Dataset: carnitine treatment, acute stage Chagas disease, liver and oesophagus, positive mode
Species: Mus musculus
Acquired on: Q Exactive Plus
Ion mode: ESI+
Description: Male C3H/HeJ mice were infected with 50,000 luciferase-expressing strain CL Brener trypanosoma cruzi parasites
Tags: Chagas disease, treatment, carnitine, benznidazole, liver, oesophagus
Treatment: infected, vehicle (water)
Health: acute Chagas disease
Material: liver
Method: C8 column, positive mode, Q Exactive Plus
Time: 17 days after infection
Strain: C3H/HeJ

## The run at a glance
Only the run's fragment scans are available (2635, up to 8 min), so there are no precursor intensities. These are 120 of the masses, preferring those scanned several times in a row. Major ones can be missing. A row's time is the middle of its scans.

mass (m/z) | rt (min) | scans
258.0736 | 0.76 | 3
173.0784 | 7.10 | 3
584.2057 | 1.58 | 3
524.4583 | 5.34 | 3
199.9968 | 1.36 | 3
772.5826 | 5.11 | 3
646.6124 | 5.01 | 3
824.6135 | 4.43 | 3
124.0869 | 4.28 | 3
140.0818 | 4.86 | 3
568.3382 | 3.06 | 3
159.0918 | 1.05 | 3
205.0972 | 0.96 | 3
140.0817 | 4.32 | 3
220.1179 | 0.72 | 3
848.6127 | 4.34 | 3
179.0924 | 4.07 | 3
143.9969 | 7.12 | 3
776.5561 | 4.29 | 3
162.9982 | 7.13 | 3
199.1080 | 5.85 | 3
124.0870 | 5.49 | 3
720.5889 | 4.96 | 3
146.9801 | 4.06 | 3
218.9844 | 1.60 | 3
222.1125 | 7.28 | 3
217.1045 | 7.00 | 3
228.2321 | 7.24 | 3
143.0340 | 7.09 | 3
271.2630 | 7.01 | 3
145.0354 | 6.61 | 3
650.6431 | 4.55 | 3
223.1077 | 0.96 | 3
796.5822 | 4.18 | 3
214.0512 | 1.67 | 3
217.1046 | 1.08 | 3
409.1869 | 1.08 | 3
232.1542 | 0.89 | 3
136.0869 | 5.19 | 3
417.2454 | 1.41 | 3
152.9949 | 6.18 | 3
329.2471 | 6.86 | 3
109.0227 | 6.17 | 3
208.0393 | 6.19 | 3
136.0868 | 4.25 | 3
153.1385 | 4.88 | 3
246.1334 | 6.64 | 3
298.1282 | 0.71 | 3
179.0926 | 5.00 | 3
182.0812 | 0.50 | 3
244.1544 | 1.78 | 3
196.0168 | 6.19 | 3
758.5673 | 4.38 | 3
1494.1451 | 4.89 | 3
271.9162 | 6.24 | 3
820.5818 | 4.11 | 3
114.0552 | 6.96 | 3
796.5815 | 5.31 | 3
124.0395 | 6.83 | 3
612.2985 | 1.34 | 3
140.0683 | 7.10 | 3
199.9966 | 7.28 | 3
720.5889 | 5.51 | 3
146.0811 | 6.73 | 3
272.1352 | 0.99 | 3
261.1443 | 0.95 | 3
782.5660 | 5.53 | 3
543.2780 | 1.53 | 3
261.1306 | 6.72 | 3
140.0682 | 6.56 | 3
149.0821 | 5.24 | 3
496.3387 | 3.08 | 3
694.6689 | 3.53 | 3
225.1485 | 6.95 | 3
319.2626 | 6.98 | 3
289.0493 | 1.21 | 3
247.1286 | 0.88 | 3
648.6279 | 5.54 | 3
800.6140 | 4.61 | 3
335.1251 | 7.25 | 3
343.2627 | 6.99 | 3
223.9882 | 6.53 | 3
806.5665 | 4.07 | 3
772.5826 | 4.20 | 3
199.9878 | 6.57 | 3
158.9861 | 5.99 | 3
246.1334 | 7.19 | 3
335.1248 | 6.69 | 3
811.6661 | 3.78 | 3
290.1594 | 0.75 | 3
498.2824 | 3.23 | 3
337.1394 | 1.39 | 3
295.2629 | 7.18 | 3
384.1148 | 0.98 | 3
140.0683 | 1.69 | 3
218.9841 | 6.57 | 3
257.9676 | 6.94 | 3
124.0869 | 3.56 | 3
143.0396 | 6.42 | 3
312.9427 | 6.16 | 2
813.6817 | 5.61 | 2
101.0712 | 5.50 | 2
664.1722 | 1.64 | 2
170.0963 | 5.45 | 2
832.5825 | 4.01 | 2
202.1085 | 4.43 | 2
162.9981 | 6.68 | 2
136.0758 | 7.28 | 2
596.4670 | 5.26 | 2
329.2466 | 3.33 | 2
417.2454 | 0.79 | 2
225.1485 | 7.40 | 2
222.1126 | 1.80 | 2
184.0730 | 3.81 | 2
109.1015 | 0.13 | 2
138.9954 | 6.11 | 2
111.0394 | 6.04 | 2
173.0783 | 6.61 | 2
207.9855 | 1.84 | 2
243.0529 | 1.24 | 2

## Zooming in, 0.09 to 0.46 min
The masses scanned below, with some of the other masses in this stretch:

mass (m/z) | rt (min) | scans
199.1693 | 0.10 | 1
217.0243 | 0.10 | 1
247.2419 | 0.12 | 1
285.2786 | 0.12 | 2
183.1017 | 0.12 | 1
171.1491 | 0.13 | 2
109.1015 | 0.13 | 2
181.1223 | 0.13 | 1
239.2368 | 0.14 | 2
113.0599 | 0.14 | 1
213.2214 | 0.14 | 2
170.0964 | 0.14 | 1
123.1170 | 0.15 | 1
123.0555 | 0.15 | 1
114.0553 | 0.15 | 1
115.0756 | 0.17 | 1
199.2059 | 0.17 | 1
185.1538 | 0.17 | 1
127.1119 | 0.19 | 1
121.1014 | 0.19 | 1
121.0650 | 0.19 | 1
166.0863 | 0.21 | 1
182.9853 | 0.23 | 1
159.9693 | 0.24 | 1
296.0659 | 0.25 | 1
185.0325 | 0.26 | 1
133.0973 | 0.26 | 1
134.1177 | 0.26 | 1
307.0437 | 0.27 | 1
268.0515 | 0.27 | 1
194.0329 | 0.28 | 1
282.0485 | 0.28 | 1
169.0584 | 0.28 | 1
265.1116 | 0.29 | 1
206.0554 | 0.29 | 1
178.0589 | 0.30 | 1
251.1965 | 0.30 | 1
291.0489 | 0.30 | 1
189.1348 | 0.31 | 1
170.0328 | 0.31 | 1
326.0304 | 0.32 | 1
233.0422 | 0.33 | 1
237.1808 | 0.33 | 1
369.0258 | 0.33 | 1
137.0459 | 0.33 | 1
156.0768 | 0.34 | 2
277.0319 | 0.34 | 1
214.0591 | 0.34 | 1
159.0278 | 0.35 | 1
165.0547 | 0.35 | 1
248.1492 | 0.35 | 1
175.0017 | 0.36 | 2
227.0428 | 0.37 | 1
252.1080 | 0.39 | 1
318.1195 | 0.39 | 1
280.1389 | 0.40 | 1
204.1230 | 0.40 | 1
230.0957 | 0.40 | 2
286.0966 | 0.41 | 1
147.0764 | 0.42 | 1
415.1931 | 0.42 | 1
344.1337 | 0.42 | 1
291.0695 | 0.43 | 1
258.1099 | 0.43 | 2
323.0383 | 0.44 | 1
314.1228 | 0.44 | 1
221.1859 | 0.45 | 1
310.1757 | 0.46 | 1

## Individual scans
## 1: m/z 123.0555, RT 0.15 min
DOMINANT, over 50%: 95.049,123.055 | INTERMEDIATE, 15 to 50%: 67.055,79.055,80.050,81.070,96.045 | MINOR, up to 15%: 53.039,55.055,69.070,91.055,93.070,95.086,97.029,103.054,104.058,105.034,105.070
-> Ion formula C6H7N2O+; adduct and structure open.

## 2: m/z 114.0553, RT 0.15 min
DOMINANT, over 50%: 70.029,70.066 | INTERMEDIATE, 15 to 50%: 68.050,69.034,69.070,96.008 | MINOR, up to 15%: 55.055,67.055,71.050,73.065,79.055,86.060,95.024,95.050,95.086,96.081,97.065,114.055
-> Ion C5H8NO2+, likely [M+H]+ of C5H7NO2; structure open. Estimated probability 0.81.
Annotated peaks:
55.055: C4H7+ loss of CHNO2
68.050: C4H6N+ loss of CH2O2
69.034: C4H5O+ loss of CH3NO
70.029: C3H4NO+ loss of C2H4O
70.066: C4H8N+ loss of CO2
86.060: C4H8NO+ loss of CO
114.055: precursor

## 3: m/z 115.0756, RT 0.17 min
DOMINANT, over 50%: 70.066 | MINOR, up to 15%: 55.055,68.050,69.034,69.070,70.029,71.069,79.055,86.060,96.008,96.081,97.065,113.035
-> Losses from the precursor: CH2O2 to 69.070. By mass alone: 70.066 C4H8N+, 70.029 C3H4NO+, 69.070 C5H9+, 68.050 C4H6N+. No confident formula. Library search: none.

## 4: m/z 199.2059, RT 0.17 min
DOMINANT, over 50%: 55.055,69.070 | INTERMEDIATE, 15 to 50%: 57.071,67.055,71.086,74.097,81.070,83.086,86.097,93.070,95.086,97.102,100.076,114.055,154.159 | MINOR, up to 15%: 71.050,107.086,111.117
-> By mass alone: 154.159 C10H20N+, 111.117 C8H15+, 97.102 C7H13+, 83.086 C6H11+, 71.086 C5H11+, 71.050 C4H7O+, 69.070 C5H9+, 57.071 C4H9+, 55.055 C4H7+. No confident formula. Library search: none.

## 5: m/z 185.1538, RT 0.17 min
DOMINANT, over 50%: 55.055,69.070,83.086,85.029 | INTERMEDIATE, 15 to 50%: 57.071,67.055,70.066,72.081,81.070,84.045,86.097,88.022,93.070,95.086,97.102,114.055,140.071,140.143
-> By mass alone: 140.143 C9H18N+, 97.102 C7H13+, 95.086 C7H11+, 85.029 C4H5O2+, 83.086 C6H11+, 81.070 C6H9+, 69.070 C5H9+, 67.055 C5H7+, 57.071 C4H9+, 55.055 C4H7+. No confident formula. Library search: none.

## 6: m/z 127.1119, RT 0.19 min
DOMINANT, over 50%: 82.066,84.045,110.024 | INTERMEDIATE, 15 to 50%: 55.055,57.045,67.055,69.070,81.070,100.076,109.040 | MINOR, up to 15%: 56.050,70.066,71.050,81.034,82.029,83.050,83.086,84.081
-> Losses from the precursor: C2H6O to 81.070, C4H8 to 71.050. By mass alone: 84.081 C5H10N+, 83.086 C6H11+, 83.050 C5H7O+, 82.066 C5H8N+, 81.070 C6H9+, 71.050 C4H7O+, 70.066 C4H8N+, 69.070 C5H9+, 67.055 C5H7+, 57.045 C2H5N2+, 56.050 C3H6N+, 55.055 C4H7+. No confident formula. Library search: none.

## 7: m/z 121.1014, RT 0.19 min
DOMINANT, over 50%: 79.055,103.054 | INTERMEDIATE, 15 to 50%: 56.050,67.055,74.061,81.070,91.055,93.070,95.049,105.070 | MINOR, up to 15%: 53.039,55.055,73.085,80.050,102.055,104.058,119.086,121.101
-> Ion formula C9H13+; adduct and structure open.

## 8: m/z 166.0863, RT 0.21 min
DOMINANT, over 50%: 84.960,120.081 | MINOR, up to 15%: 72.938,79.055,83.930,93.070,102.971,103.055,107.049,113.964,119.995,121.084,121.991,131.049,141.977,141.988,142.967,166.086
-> Ion C9H12NO2+, likely [M+H]+ of C9H11NO2; structure open. Much of the strong signal is not assigned to this ion.

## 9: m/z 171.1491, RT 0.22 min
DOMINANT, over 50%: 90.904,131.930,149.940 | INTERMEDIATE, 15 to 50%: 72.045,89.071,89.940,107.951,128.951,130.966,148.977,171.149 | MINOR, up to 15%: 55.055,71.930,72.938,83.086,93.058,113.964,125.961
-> Tentative composition C9H19N2O+. This scan alone may not settle the call. Much of the strong signal is not assigned to this ion.

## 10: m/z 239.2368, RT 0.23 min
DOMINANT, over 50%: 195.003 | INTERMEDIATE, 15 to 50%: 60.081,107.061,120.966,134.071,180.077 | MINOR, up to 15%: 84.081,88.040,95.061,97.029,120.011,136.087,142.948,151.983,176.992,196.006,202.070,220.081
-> Ion formula C16H31O+; adduct and structure open. This scan alone may not settle the call. Much of the strong signal is not assigned to this ion.

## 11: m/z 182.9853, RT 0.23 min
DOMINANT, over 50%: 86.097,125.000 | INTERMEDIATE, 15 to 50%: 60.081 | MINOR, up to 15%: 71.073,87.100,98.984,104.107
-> Reads as iron adduct ion (FeC5H7N2O2+). This scan alone may not settle the call. Estimated probability 0.91.

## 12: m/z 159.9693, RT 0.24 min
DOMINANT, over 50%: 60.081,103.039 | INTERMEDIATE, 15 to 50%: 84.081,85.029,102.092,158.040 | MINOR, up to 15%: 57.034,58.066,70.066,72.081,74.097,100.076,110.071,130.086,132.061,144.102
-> Reads as inorganic or metal-containing ion. This scan alone may not settle the call. Estimated probability 0.65.

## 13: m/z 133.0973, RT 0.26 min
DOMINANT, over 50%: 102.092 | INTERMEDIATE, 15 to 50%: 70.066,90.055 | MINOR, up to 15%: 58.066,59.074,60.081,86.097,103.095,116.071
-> Ion C5H13N2O2+, likely [M+H]+ of C5H12N2O2; structure open.

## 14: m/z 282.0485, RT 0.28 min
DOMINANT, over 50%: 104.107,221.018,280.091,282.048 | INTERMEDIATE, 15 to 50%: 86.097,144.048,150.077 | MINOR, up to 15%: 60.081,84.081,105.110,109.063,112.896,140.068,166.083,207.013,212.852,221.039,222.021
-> No confident formula. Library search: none.

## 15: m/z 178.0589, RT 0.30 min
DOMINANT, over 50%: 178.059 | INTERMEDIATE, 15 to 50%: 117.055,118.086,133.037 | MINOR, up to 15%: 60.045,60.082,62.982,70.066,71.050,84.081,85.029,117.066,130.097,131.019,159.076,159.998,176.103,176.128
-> Likely histidine, NC(Cc1c[nH]cn1)C(=O)O (C6H9N3O2, [M+Na]+).

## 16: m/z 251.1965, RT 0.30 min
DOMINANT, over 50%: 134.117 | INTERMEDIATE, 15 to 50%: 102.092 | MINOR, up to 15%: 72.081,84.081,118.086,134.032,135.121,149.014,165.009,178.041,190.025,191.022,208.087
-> Tentative composition C11H27N2O4+. Estimated probability 0.65.
Annotated peaks:
102.092: C5H12NO+
134.117: C6H16NO2+
Structure candidates for C11H23NO4 [M+NH4]+, most likely first:
0.15 tert-butyl N,N-bis(2-methoxyethyl)carbamate, COCCN(CCOC)C(=O)OC(C)(C)C
0.85 not listed

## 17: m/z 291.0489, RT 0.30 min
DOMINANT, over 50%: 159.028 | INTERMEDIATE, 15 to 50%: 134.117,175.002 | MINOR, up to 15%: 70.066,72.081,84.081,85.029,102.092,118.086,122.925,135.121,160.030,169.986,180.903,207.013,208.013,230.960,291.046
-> By mass alone: 85.029 C4H5O2+, 84.081 C5H10N+, 70.066 C4H8N+. No confident formula. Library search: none.

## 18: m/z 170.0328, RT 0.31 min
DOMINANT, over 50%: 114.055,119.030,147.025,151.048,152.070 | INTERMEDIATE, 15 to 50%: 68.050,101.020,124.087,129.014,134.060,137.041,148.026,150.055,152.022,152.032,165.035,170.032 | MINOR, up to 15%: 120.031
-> Losses from the precursor: H2O to 152.022. No confident formula. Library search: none.

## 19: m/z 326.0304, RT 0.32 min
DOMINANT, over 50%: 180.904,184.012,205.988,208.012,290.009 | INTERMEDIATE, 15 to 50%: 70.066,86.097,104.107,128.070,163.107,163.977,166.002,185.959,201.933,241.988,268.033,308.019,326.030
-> Losses from the precursor: C6H10O5 to 163.977. By mass alone: 104.107 C5H14NO+, 86.097 C5H12N+, 70.066 C4H8N+. No confident formula. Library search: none.

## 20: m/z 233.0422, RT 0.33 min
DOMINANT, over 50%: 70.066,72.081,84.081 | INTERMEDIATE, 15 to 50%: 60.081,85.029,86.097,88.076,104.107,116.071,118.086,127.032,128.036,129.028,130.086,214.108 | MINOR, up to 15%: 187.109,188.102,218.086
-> By mass alone: 116.071 C5H10NO2+, 88.076 C4H10NO+, 85.029 C4H5O2+, 84.081 C5H10N+, 72.081 C4H10N+, 70.066 C4H8N+. No confident formula. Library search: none.

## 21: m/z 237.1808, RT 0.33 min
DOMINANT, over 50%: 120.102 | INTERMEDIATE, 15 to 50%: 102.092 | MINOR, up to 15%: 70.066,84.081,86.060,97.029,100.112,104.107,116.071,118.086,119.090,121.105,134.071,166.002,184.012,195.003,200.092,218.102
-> Tentative composition C10H25N2O4+. This spectrum alone may not be enough to confirm it. Estimated probability 0.77.
Annotated peaks:
70.066: C4H8N+
84.081: C5H10N+
102.092: C5H12NO+
104.107: C5H14NO+
118.086: C5H12NO2+
120.102: C5H14NO2+

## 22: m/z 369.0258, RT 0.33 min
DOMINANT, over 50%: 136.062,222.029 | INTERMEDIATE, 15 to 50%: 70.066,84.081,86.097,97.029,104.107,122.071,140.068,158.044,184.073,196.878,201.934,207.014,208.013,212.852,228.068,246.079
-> By mass alone: 122.071 C6H8N3+, 104.107 C5H14NO+, 86.097 C5H12N+, 84.081 C5H10N+, 70.066 C4H8N+. No confident formula. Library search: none.

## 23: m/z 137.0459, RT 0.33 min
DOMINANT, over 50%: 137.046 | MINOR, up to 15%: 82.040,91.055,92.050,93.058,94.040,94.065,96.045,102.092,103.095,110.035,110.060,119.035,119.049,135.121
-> Ion formula C5H5N4O+; adduct and structure open.

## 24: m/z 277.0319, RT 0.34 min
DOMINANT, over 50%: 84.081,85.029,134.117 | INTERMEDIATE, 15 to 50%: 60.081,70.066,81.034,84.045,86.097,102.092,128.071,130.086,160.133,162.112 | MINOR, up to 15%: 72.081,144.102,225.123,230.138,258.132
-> By mass alone: 85.029 C4H5O2+, 84.045 C4H6NO+, 81.034 C5H5O+, 72.081 C4H10N+, 70.066 C4H8N+, 60.081 C3H10N+. No confident formula. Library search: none.

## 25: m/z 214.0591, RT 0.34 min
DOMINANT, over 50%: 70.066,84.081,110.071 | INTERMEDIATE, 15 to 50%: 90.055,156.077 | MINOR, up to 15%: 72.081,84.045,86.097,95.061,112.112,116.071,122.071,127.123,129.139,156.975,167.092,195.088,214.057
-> [M+K]+ of C6H13N3O3; best candidate, uncertain: Citrulline, NC(=O)NCCCC(N)C(=O)O. This spectrum alone may not be enough to confirm it. Estimated probability 0.56.
Annotated peaks:
70.066: C4H8N+
72.081: C4H10N+
84.045: C4H6NO+
84.081: C5H10N+
86.097: C5H12N+
90.055: C3H8NO2+
95.061: C5H7N2+
110.071: C5H8N3+
116.071: C5H10NO2+ loss of CH3KN2O
122.071: C6H8N3+
156.077: C6H10N3O2+
214.057: precursor
Structure candidates for C6H13N3O3 [M+K]+, most likely first:
0.56 Citrulline, NC(=O)NCCCC(N)C(=O)O
0.44 not listed

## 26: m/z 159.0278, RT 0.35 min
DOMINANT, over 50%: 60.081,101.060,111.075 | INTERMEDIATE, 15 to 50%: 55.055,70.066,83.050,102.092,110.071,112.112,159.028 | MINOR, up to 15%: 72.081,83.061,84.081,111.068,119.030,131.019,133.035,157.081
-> By mass alone: 83.050 C5H7O+, 55.055 C4H7+. No confident formula. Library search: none.

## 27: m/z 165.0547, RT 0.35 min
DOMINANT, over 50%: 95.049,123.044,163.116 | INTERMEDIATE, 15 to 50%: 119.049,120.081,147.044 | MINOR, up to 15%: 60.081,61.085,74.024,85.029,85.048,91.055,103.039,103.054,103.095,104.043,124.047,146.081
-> Losses from the precursor: H2O to 147.044, C2H2O to 123.044, CH2O2 to 119.049, C2H2O3 to 91.055. By mass alone: 103.054 C8H7+, 91.055 C7H7+, 85.029 C4H5O2+, 60.081 C3H10N+. No confident formula. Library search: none.

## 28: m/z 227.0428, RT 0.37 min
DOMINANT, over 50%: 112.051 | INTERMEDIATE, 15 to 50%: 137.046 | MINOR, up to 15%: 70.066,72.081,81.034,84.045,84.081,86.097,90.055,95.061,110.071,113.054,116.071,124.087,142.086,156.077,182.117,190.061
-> By mass alone: 72.081 C4H10N+, 70.066 C4H8N+. No confident formula. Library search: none.

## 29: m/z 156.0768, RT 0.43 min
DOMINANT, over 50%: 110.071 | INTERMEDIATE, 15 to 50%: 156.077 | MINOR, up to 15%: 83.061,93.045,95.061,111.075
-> Comes out with scan 15, and together they fit one molecule, C6H9N3O2, as [M+Na]+ there and [M+H]+ here. C6H9N3O2, seen as [M+H]+. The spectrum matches histidine, NC(Cc1cnc[nH]1)C(=O)O (MSI level 2). (Organic acids and derivatives > Carboxylic acids and derivatives).
Annotated peaks:
83.061: C4H7N2+ loss of C2H3NO2
93.045: C5H5N2+ loss of CH5NO2
95.061: C5H7N2+ loss of CH3NO2
110.071: C5H8N3+ histidine immonium
156.077: precursor

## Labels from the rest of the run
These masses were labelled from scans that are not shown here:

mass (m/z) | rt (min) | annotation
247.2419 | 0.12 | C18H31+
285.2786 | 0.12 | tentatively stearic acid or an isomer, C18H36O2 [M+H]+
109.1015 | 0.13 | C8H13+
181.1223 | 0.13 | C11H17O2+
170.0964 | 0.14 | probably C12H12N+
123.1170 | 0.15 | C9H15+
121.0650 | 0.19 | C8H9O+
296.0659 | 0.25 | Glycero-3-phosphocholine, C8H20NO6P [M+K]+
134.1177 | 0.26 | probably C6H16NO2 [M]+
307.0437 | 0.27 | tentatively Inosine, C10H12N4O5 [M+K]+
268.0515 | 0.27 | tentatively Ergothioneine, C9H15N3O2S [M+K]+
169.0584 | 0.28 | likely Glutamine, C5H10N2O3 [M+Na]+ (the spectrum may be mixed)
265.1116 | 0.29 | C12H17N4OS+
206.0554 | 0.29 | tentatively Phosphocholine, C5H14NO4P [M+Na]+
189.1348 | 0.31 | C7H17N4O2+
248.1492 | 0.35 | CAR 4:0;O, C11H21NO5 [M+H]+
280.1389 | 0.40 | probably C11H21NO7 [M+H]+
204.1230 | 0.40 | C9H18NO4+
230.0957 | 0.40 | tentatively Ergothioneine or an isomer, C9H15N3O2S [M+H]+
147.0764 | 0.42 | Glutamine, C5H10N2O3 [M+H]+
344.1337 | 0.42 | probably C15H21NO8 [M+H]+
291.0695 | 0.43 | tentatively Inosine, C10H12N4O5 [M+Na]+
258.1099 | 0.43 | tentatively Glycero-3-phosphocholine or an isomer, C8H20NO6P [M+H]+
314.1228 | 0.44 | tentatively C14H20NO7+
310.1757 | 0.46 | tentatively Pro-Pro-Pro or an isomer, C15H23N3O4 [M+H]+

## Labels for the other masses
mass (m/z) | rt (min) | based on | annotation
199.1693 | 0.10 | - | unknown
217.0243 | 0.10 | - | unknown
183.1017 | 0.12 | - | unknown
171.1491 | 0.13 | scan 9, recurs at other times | tentatively C9H19N2O+ (the spectrum may be mixed) (perhaps background, or a peak's tail)
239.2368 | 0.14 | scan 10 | probably C16H31O+ (the spectrum may be mixed)
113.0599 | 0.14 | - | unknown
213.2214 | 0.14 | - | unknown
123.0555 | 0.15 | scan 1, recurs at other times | probably C6H7N2O+ (perhaps background, or a peak's tail)
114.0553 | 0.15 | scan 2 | probably C5H7NO2 [M+H]+
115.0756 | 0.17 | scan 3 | unknown
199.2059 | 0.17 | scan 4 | unknown
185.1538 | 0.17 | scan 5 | unknown
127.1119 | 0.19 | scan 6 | unknown
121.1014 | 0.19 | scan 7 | probably C9H13+
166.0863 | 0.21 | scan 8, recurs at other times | probably C9H11NO2 [M+H]+ (the spectrum may be mixed) (perhaps background, or a peak's tail)
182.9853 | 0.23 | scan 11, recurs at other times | probably an iron adduct ion (perhaps background, or a peak's tail)
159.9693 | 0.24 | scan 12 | probably an inorganic or metal-containing ion
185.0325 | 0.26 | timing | probably [M+K]+ of the molecule that gives 169.0584 (likely Glutamine)
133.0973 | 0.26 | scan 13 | probably C5H12N2O2 [M+H]+
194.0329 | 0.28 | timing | probably [M+K]+ of the molecule that gives 156.0768 (putatively histidine)
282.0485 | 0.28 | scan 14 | unknown
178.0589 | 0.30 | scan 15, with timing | probably [M+Na]+ of the molecule that gives 156.0768 (putatively histidine)
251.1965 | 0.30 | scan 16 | tentatively C11H27N2O4+
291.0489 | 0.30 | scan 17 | unknown
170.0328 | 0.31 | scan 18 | unknown
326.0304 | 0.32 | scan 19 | unknown
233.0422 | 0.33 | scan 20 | unknown
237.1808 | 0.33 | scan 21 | tentatively C10H25N2O4+
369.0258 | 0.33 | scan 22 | unknown
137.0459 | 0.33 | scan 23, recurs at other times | probably C5H5N4O+ (perhaps background, or a peak's tail)
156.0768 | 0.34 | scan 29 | putatively histidine, C6H9N3O2 [M+H]+
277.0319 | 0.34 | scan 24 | unknown
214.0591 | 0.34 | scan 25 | tentatively Citrulline, C6H13N3O3 [M+K]+
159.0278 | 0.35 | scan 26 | unknown
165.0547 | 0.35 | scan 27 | unknown
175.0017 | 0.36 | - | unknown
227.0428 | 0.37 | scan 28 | unknown
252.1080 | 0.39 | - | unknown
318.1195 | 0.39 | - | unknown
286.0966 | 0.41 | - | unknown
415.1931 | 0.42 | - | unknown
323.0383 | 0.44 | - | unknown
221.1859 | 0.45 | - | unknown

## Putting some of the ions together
- At 0.28 min, 2 masses probably come from one molecule, likely Glutamine (C5H10N2O3): 169.0584 [M+Na]+ and 185.0325 [M+K]+.
- At 0.34 min, 3 masses probably come from one molecule, putatively histidine (C6H9N3O2): 156.0768 [M+H]+, 178.0589 [M+Na]+ and 194.0329 [M+K]+.